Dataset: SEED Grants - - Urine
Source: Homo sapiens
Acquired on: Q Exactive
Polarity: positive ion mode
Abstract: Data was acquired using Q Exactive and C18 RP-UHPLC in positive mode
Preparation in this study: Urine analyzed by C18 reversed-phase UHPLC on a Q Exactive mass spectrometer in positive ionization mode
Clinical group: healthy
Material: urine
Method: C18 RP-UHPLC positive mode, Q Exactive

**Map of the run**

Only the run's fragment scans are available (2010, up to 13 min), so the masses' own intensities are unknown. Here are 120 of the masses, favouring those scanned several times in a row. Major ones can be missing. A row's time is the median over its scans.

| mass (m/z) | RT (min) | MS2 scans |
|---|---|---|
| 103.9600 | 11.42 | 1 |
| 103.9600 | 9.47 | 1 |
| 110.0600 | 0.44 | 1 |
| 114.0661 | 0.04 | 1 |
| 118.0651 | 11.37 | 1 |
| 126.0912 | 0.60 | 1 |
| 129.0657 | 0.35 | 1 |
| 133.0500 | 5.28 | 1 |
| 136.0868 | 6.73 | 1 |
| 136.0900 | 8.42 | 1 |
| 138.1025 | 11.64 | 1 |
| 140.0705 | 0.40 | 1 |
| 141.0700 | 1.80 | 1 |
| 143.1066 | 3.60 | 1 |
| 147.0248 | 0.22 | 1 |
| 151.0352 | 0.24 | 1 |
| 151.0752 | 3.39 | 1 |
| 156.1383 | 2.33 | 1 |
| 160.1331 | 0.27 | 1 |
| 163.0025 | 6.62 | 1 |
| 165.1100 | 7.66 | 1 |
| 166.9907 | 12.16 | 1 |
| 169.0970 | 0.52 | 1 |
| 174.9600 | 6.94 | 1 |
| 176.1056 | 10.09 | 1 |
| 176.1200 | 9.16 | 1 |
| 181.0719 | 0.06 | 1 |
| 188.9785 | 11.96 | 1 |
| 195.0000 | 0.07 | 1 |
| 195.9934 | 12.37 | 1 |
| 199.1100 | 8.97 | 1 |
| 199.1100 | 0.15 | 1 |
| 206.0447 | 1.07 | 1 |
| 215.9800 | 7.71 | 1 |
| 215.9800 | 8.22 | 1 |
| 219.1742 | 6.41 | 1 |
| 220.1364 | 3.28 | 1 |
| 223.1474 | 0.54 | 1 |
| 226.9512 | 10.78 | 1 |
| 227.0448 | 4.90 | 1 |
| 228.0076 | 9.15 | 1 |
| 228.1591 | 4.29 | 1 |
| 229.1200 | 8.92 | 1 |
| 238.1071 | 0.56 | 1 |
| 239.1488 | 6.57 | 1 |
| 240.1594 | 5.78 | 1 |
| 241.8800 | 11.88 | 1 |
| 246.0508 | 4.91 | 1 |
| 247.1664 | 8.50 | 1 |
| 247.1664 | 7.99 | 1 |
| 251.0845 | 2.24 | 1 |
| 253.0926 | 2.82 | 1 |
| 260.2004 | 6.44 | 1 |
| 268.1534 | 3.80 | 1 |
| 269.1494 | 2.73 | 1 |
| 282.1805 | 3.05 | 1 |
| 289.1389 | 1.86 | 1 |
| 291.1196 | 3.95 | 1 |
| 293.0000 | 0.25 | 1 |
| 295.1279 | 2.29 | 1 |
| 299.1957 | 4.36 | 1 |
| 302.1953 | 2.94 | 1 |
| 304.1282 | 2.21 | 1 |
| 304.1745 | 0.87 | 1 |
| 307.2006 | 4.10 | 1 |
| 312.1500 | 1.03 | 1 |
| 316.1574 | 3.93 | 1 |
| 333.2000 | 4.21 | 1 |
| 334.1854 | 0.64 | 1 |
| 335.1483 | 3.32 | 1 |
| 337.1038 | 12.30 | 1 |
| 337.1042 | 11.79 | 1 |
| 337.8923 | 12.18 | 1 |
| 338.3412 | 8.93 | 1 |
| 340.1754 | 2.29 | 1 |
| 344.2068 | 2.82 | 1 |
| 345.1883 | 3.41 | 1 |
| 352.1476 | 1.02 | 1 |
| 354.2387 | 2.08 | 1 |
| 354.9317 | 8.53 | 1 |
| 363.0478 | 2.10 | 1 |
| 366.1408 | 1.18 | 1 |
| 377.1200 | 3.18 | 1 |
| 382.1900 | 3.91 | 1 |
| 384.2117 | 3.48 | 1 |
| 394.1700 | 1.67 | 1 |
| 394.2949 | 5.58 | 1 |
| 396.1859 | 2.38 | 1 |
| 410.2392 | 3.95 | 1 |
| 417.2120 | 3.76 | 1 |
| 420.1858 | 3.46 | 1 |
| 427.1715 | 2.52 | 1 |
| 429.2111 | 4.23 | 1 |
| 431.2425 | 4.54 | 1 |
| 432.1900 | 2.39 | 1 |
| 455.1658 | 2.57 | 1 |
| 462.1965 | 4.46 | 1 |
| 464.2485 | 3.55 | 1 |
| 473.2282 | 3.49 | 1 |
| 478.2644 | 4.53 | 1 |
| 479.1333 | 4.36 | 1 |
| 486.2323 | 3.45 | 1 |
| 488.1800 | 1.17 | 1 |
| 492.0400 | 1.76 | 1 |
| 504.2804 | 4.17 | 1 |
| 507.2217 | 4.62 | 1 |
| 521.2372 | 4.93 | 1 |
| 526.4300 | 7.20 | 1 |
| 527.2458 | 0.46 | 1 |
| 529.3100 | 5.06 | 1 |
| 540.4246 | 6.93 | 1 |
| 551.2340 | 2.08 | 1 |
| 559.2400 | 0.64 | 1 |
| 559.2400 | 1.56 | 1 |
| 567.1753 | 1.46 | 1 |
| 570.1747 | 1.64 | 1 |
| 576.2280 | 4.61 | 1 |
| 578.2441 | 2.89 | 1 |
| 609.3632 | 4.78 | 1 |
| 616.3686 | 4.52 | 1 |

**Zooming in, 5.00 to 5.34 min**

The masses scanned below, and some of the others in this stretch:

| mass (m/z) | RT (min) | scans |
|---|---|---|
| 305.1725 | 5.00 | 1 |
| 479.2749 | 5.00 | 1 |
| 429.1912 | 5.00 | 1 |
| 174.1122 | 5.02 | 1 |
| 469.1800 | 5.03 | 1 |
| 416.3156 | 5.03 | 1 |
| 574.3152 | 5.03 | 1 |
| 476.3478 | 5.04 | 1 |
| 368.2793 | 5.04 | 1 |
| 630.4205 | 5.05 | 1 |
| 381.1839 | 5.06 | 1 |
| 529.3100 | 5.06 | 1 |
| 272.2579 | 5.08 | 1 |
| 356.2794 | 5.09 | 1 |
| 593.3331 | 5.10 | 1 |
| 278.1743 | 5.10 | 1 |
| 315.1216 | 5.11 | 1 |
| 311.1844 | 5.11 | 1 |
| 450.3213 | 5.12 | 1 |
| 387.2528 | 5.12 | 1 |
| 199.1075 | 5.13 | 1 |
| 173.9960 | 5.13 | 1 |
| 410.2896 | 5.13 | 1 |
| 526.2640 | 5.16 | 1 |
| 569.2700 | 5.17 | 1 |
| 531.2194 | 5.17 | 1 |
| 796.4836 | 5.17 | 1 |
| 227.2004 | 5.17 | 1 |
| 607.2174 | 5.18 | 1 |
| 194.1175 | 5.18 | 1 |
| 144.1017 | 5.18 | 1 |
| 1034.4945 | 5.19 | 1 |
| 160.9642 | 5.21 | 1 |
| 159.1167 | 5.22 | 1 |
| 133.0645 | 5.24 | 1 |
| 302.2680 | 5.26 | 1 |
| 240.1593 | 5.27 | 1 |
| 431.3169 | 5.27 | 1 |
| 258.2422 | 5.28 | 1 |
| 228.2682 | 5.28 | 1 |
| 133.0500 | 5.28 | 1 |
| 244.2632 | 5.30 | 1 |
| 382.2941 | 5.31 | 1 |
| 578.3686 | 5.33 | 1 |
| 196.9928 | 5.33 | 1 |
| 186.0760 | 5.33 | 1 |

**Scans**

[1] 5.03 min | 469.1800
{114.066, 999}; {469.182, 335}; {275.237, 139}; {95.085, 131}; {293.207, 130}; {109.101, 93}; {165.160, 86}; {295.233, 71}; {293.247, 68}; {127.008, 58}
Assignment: By mass alone: 109.101 C8H13+, 95.085 C7H11+. Formula: undetermined. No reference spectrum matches.

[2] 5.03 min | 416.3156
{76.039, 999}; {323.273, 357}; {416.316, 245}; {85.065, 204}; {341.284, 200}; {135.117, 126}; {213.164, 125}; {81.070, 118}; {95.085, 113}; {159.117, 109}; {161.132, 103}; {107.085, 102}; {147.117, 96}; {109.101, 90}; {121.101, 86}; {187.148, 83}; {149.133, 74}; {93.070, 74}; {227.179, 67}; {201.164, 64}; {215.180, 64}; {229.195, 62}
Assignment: Composition C26H42NO3+; not identified further. Estimated probability 1.00. Likely class: Steroids and steroid derivatives.
Fragment ions:
76.039: C2H6NO2+
81.070: C6H9+
85.065: C5H9O+
93.070: C7H9+
95.085: C7H11+
107.085: C8H11+
109.101: C8H13+
121.101: C9H13+
135.117: C10H15+
147.117: C11H15+
149.133: C11H17+
159.117: C12H15+
161.132: C12H17+
187.148: C14H19+
201.164: C15H21+
213.164: C16H21+
215.180: C16H23+
227.179: C17H23+ loss of C9H19NO3
229.195: C17H25+ loss of C9H17NO3
323.273: C24H35+ loss of C2H7NO3
341.284: C24H37O+ loss of C2H5NO2
416.316: precursor

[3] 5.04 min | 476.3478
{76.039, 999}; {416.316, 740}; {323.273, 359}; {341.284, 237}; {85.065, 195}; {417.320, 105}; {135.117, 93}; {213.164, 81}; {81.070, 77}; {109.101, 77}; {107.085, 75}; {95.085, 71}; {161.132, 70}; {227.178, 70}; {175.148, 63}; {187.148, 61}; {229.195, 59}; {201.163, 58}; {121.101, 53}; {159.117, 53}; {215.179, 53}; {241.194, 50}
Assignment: Ion C27H46N3O4+, likely [M+H]+ of C27H45N3O4; structure open. Estimated probability 0.96. Likely class: Steroids and steroid derivatives.
Structure candidates for C27H45N3O4 [M+H]+, most likely first:
CC(CCC(=O)NCC(=O)O)C1CCC2C3CCC4CC(NC(N)=O)CCC4(C)C3CCC12C (in silico) 0.15
other 0.85
Fragment ions:
76.039: C2H6NO2+
81.070: C6H9+
85.065: C5H9O+
95.085: C7H11+
107.085: C8H11+
109.101: C8H13+
121.101: C9H13+
135.117: C10H15+
159.117: C12H15+
161.132: C12H17+
175.148: C13H19+
187.148: C14H19+
201.163: C15H21+
213.164: C16H21+
215.179: C16H23+
227.178: C17H23+
229.195: C17H25+
241.194: C18H25+
323.273: C24H35+ loss of C3H11N3O4
341.284: C24H37O+ loss of C3H9N3O3
416.316: C26H42NO3+ loss of CH4N2O

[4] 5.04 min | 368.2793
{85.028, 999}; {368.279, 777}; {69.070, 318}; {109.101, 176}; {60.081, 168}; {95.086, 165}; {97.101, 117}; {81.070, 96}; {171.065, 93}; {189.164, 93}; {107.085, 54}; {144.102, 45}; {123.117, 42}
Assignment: acylcarnitine; CAR 14:2; C21H37NO4; [M+H]+.
Fragment ions:
60.081: C3H10N+
69.070: C5H9+
81.070: C6H9+
85.028: C4H5O2+
95.086: C7H11+
97.101: C7H13+
107.085: C8H11+
109.101: C8H13+
123.117: C9H15+
144.102: C7H14NO2+
171.065: C8H11O4+ loss of C13H27N
189.164: C14H21+ loss of C7H17NO4
368.279: precursor

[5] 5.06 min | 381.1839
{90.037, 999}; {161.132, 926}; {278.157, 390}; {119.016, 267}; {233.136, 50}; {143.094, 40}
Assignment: Ion C19H29N2O4S+, likely [M+H]+ of C19H28N2O4S; structure open. Estimated probability 0.87. Likely class: Carboxylic acids and derivatives.
Fragment ions:
90.037: C3H8NS+
119.016: C4H7O2S+
161.132: C12H17+
233.136: C15H21S+ loss of C4H8N2O4
278.157: C16H24NOS+ loss of C3H5NO3

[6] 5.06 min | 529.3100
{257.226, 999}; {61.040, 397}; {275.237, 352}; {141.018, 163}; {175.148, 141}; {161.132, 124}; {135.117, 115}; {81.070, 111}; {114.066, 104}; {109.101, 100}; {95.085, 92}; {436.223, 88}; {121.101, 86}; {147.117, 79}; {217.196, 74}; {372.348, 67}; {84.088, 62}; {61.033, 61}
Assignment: By mass alone: 161.132 C12H17+, 147.117 C11H15+, 135.117 C10H15+, 121.101 C9H13+, 114.066 C4H8N3O+, 109.101 C8H13+, 95.085 C7H11+, 81.070 C6H9+. Formula: undetermined. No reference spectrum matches.

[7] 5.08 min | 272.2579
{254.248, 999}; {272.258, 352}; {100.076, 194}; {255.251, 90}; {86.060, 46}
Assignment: Ion C16H34NO2+, likely [M+H]+ of C16H33NO2; structure open. Estimated probability 0.81.
Structure candidates for C16H33NO2 [M+H]+, most likely first:
CCCCCCCCCCCCN1CCOC(O)C1 (in silico) 0.11
other 0.89
Fragment ions:
86.060: C4H8NO+ loss of C12H26O
100.076: C5H10NO+ loss of C11H24O
254.248: C16H32NO+ loss of H2O
272.258: precursor

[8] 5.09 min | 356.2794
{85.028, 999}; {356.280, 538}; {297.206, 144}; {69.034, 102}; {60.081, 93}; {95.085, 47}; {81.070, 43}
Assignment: Lipid: CAR 13:1 (C20H37NO4, [M+H]+).
Fragment ions:
60.081: C3H10N+
69.034: C4H5O+
81.070: C6H9+
85.028: C4H5O2+
95.085: C7H11+
297.206: C17H29O4+ loss of C3H9N
356.280: precursor

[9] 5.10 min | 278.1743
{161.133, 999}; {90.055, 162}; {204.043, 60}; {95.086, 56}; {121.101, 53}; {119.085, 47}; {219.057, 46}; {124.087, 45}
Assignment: Composition C16H24NO3+; not identified further. May be an in-source fragment. Estimated probability 0.97.
Fragment ions:
90.055: C3H8NO2+ loss of C13H16O
95.086: C7H11+ loss of C9H13NO3
119.085: C9H11+ loss of C7H13NO3
121.101: C9H13+ loss of C7H11NO3
161.133: C12H17+ loss of C4H7NO3

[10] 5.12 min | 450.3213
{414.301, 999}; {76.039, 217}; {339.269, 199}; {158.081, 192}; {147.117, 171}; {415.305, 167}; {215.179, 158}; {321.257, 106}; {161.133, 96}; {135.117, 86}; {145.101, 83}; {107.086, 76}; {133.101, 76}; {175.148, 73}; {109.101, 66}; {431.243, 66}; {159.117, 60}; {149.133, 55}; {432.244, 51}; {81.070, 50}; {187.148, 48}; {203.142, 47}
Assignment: Level 3: C26H43NO5 | [M+H]+ | Glycoursodeoxycholic acid or isomer | CC(CCC(=O)NCC(=O)O)C1CCC2C3C(O)CC4CC(O)CCC4(C)C3CCC12C The spectrum does not separate it from glycodeoxycholic acid (CC(CCC(=O)NCC(=O)O)C1CCC2C3CCC4CC(O)CCC4(C)C3CC(O)C12C). Belongs to Lipids and lipid-like molecules / Steroids and steroid derivatives.
Fragment ions:
76.039: C2H6NO2+
81.070: C6H9+
107.086: C8H11+
109.101: C8H13+
133.101: C10H13+
135.117: C10H15+
145.101: C11H13+
147.117: C11H15+
149.133: C11H17+
158.081: C7H12NO3+
159.117: C12H15+
161.133: C12H17+
175.148: C13H19+
187.148: C14H19+
203.142: C14H19O+
215.179: C16H23+
321.257: C24H33+
339.269: C24H35O+
414.301: C26H40NO3+ loss of 2 H2O

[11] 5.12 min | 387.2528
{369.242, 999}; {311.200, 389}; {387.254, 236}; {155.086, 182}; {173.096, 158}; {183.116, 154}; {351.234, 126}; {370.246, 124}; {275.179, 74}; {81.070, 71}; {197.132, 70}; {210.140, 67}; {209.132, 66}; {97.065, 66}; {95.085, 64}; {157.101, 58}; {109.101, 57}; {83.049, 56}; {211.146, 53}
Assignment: Composition C24H35O4+; not identified further. Estimated probability 1.00. Likely class: Steroids and steroid derivatives.
Fragment ions:
81.070: C6H9+
83.049: C5H7O+
95.085: C7H11+
97.065: C6H9O+
109.101: C8H13+
155.086: C12H11+
157.101: C12H13+
173.096: C12H13O+
183.116: C14H15+
197.132: C15H17+ loss of C9H18O4
209.132: C16H17+ loss of C8H18O4
275.179: C21H23+
311.200: C21H27O2+ loss of C3H8O2
369.242: C24H33O3+ loss of H2O
387.254: precursor

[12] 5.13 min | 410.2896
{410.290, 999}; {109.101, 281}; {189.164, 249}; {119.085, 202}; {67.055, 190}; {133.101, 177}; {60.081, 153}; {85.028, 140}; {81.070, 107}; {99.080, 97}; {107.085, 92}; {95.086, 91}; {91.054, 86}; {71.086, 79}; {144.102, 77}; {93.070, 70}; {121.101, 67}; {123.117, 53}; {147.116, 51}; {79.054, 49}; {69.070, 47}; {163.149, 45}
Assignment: CAR 16:3;O, C23H39NO5, [M+H]+; acylcarnitine by its class-specific fragments.
Fragment ions:
60.081: C3H10N+
67.055: C5H7+
69.070: C5H9+
71.086: C5H11+
79.054: C6H7+
81.070: C6H9+
85.028: C4H5O2+
91.054: C7H7+
93.070: C7H9+
95.086: C7H11+
99.080: C6H11O+
107.085: C8H11+
109.101: C8H13+
119.085: C9H11+
121.101: C9H13+
123.117: C9H15+
133.101: C10H13+
144.102: C7H14NO2+
147.116: C11H15+
163.149: C12H19+
189.164: C14H21+
410.290: precursor

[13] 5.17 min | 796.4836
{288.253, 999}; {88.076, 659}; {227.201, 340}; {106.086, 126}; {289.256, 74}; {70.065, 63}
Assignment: By mass alone: 106.086 C4H12NO2+, 88.076 C4H10NO+, 70.065 C4H8N+. Formula: undetermined. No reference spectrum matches.

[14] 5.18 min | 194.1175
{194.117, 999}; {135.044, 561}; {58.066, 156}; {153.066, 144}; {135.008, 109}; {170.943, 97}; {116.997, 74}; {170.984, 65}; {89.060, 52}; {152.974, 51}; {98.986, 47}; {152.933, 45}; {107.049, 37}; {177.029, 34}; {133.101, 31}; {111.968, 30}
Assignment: Composition C11H16NO2+; not identified further. Estimated probability 0.96.
Fragment ions:
58.066: C3H8N+ loss of C8H8O2
107.049: C7H7O+ loss of C4H9NO
133.101: C10H13+ loss of CH3NO2
135.044: C8H7O2+ loss of C3H9N
194.117: precursor

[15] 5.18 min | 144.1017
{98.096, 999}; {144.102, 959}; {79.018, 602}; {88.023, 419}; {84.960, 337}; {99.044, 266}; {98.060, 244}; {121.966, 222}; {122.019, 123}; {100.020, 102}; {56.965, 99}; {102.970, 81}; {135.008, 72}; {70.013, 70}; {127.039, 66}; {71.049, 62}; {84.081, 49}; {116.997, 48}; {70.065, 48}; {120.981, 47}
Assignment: Composition C7H14NO2+; not identified further. Estimated probability 1.00.
Fragment ions:
70.065: C4H8N+ loss of C3H6O2
71.049: C4H7O+ loss of C3H7NO
79.018: C5H3O+
84.081: C5H10N+ loss of C2H4O2
98.060: C5H8NO+ loss of C2H6O
98.096: C6H12N+ loss of CH2O2
99.044: C5H7O2+ loss of C2H7N
144.102: precursor

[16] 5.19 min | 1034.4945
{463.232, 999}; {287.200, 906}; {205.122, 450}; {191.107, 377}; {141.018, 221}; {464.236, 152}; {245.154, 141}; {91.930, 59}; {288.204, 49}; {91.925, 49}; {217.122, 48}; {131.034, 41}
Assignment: Ion C52H76NO20+, likely [2M+NH4]+ of C26H36O10; structure open. Another ion of the same compound would help confirm this. Estimated probability 0.81.
Fragment ions:
131.034: C5H7O4+
141.018: C6H5O4+
191.107: C12H15O2+
205.122: C13H17O2+
217.122: C14H17O2+
245.154: C16H21O2+
287.200: C19H27O2+
463.232: C25H35O8+

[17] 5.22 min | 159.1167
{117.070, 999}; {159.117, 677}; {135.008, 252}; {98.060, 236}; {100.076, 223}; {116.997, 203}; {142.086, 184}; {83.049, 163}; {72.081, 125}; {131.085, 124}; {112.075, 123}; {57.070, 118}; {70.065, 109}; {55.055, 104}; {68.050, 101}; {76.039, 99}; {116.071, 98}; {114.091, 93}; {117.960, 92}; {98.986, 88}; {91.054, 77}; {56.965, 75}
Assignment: Neutral losses: C2H4 to 131.085, C3H6 to 117.070. By mass alone: 131.085 C10H11+, 117.070 C9H9+, 91.054 C7H7+, 57.070 C4H9+, 55.055 C4H7+. Formula: undetermined. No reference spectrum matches.

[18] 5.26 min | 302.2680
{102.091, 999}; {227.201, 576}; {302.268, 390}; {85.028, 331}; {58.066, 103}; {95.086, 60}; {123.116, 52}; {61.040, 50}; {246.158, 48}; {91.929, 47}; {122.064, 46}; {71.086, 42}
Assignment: Composition C17H36NO3+; not identified further. Estimated probability 0.94. Likely class: Fatty Acyls.
Structure candidates for C17H35NO3 [M+H]+, most likely first:
2-[2-hydroxyethyl(methyl)amino]ethyl dodecanoate, CCCCCCCCCCCC(=O)OCCN(C)CCO 0.08
N-(2-hydroxyethyl)-N-(2-hydroxypropyl)dodecanamide, CCCCCCCCCCCC(=O)N(CCO)CC(C)O 0.03
other 0.89
Fragment ions:
58.066: C3H8N+
71.086: C5H11+
85.028: C4H5O2+
95.086: C7H11+
102.091: C5H12NO+
123.116: C9H15+
227.201: C14H27O2+ loss of C3H9NO
302.268: precursor

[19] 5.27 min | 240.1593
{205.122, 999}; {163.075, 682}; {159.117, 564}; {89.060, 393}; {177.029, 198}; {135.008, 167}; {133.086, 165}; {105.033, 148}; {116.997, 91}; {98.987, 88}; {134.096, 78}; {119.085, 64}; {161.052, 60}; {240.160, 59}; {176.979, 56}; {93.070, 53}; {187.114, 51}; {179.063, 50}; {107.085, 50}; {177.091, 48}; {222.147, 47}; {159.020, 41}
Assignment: Tentatively 2-Hydroxyibuprofen, CC(C(=O)O)c1ccc(CC(C)(C)O)cc1 or a related isomer (C13H18O3, [M+NH4]+). Estimated probability 0.62.
Structure candidates for C13H18O3 [M+NH4]+, most likely first:
2-Hydroxyibuprofen, CC(C(=O)O)c1ccc(CC(C)(C)O)cc1 0.15
1-Hydroxyibuprofen, CC(C(=O)O)c1ccc(C(O)C(C)C)cc1 0.04
other 0.81
Fragment ions:
93.070: C7H9+ loss of C6H13NO3
105.033: C7H5O+
107.085: C8H11+ loss of C5H11NO3
119.085: C9H11+ loss of C4H11NO3
159.117: C12H15+
163.075: C10H11O2+
177.091: C11H13O2+
205.122: C13H17O2+ loss of H2O + NH3
240.160: precursor

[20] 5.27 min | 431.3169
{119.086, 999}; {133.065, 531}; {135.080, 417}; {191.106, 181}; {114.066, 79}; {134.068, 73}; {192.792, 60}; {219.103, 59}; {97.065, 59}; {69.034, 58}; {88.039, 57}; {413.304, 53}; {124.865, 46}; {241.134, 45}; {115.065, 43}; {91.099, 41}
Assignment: Composition C27H43O4+; not identified further. Estimated probability 0.98.
Fragment ions:
69.034: C4H5O+
97.065: C6H9O+
119.086: C9H11+
133.065: C9H9O+
135.080: C9H11O+
191.106: C12H15O2+
219.103: C13H15O3+
413.304: C27H41O3+ loss of H2O

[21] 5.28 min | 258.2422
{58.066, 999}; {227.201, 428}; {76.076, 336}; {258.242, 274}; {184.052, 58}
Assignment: Ion C15H32NO2+, likely [M+H]+ of C15H31NO2; structure open. Estimated probability 0.99. Likely class: Fatty Acyls.
Fragment ions:
58.066: C3H8N+
76.076: C3H10NO+ loss of C12H22O
227.201: C14H27O2+ loss of CH5N
258.242: precursor

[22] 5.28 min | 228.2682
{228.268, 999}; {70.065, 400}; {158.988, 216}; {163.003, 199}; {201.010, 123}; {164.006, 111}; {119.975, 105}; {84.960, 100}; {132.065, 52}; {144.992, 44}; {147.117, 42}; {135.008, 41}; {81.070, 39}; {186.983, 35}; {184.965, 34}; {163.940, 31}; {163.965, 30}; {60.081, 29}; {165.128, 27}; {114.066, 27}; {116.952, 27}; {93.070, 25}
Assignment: Ion formula probably C15H34N+.

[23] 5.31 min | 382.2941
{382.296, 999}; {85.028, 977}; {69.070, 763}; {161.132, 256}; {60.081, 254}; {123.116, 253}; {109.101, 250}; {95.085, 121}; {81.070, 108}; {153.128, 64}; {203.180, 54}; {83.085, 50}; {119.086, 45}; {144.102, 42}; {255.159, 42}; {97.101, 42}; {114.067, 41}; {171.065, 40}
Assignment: Composition C22H40NO4+; not identified further. Estimated probability 1.00.
Fragment ions:
60.081: C3H10N+
69.070: C5H9+
81.070: C6H9+
83.085: C6H11+
85.028: C4H5O2+
95.085: C7H11+
97.101: C7H13+
109.101: C8H13+
119.086: C9H11+
123.116: C9H15+
144.102: C7H14NO2+
153.128: C10H17O+
161.132: C12H17+
171.065: C8H11O4+
203.180: C15H23+ loss of C7H17NO4
255.159: C14H23O4+ loss of C8H17N
382.296: precursor

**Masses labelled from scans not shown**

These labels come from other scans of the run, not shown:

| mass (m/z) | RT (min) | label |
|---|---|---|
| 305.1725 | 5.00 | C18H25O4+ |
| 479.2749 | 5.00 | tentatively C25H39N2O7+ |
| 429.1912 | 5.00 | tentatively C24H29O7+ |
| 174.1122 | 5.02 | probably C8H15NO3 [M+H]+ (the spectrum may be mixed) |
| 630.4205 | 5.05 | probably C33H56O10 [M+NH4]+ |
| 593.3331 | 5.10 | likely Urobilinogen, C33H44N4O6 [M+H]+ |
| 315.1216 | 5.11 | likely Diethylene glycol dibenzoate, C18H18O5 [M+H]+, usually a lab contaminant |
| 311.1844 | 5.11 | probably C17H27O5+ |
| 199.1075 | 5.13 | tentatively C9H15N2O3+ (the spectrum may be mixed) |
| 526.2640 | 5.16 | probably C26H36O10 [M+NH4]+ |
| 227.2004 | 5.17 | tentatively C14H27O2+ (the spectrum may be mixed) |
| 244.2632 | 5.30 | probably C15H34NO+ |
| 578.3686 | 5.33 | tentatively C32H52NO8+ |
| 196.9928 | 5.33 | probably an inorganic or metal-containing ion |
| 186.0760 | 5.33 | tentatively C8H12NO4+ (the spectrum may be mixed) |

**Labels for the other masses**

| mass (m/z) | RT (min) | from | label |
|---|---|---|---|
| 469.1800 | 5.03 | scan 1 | no label |
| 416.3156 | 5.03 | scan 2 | C26H42NO3+ |
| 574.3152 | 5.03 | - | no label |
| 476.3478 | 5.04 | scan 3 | probably C27H45N3O4 [M+H]+ |
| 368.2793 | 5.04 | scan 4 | CAR 14:2, C21H37NO4 [M+H]+ |
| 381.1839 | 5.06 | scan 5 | probably C19H28N2O4S [M+H]+ |
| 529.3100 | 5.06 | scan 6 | no label |
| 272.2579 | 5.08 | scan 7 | probably C16H33NO2 [M+H]+ |
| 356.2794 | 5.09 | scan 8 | CAR 13:1, C20H37NO4 [M+H]+ |
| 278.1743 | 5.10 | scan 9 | C16H24NO3+ |
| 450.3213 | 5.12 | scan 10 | tentatively Glycoursodeoxycholic acid or an isomer, C26H43NO5 [M+H]+ |
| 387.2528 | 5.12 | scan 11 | C24H35O4+ |
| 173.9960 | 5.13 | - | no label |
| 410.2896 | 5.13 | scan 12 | CAR 16:3;O, C23H39NO5 [M+H]+ |
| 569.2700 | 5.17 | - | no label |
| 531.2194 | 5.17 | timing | probably [M+Na]+ of the molecule that gives 526.2640 (C26H36O10) |
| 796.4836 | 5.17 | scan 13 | no label |
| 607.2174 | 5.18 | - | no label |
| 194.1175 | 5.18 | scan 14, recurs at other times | C11H16NO2+ (perhaps background, or a peak's tail) |
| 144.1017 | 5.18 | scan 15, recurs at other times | C7H14NO2+ (perhaps background, or a peak's tail) |
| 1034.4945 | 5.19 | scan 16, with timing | probably [2M+NH4]+ of the molecule that gives 526.2640 (C26H36O10) |
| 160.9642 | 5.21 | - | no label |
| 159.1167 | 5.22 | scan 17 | no label |
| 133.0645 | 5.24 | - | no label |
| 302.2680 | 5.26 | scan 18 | C17H36NO3+ |
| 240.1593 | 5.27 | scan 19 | tentatively 2-Hydroxyibuprofen or an isomer, C13H18O3 [M+NH4]+ |
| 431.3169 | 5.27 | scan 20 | C27H43O4+ |
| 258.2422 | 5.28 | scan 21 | probably C15H31NO2 [M+H]+ |
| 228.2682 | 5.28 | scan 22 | tentatively C15H34N+ |
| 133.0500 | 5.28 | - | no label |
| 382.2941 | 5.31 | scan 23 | C22H40NO4+ |

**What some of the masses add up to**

- At 5.16 min, 3 masses probably come from one molecule, C26H36O10: 526.2640 [M+NH4]+, 531.2194 [M+Na]+ and 1034.4945 [2M+NH4]+.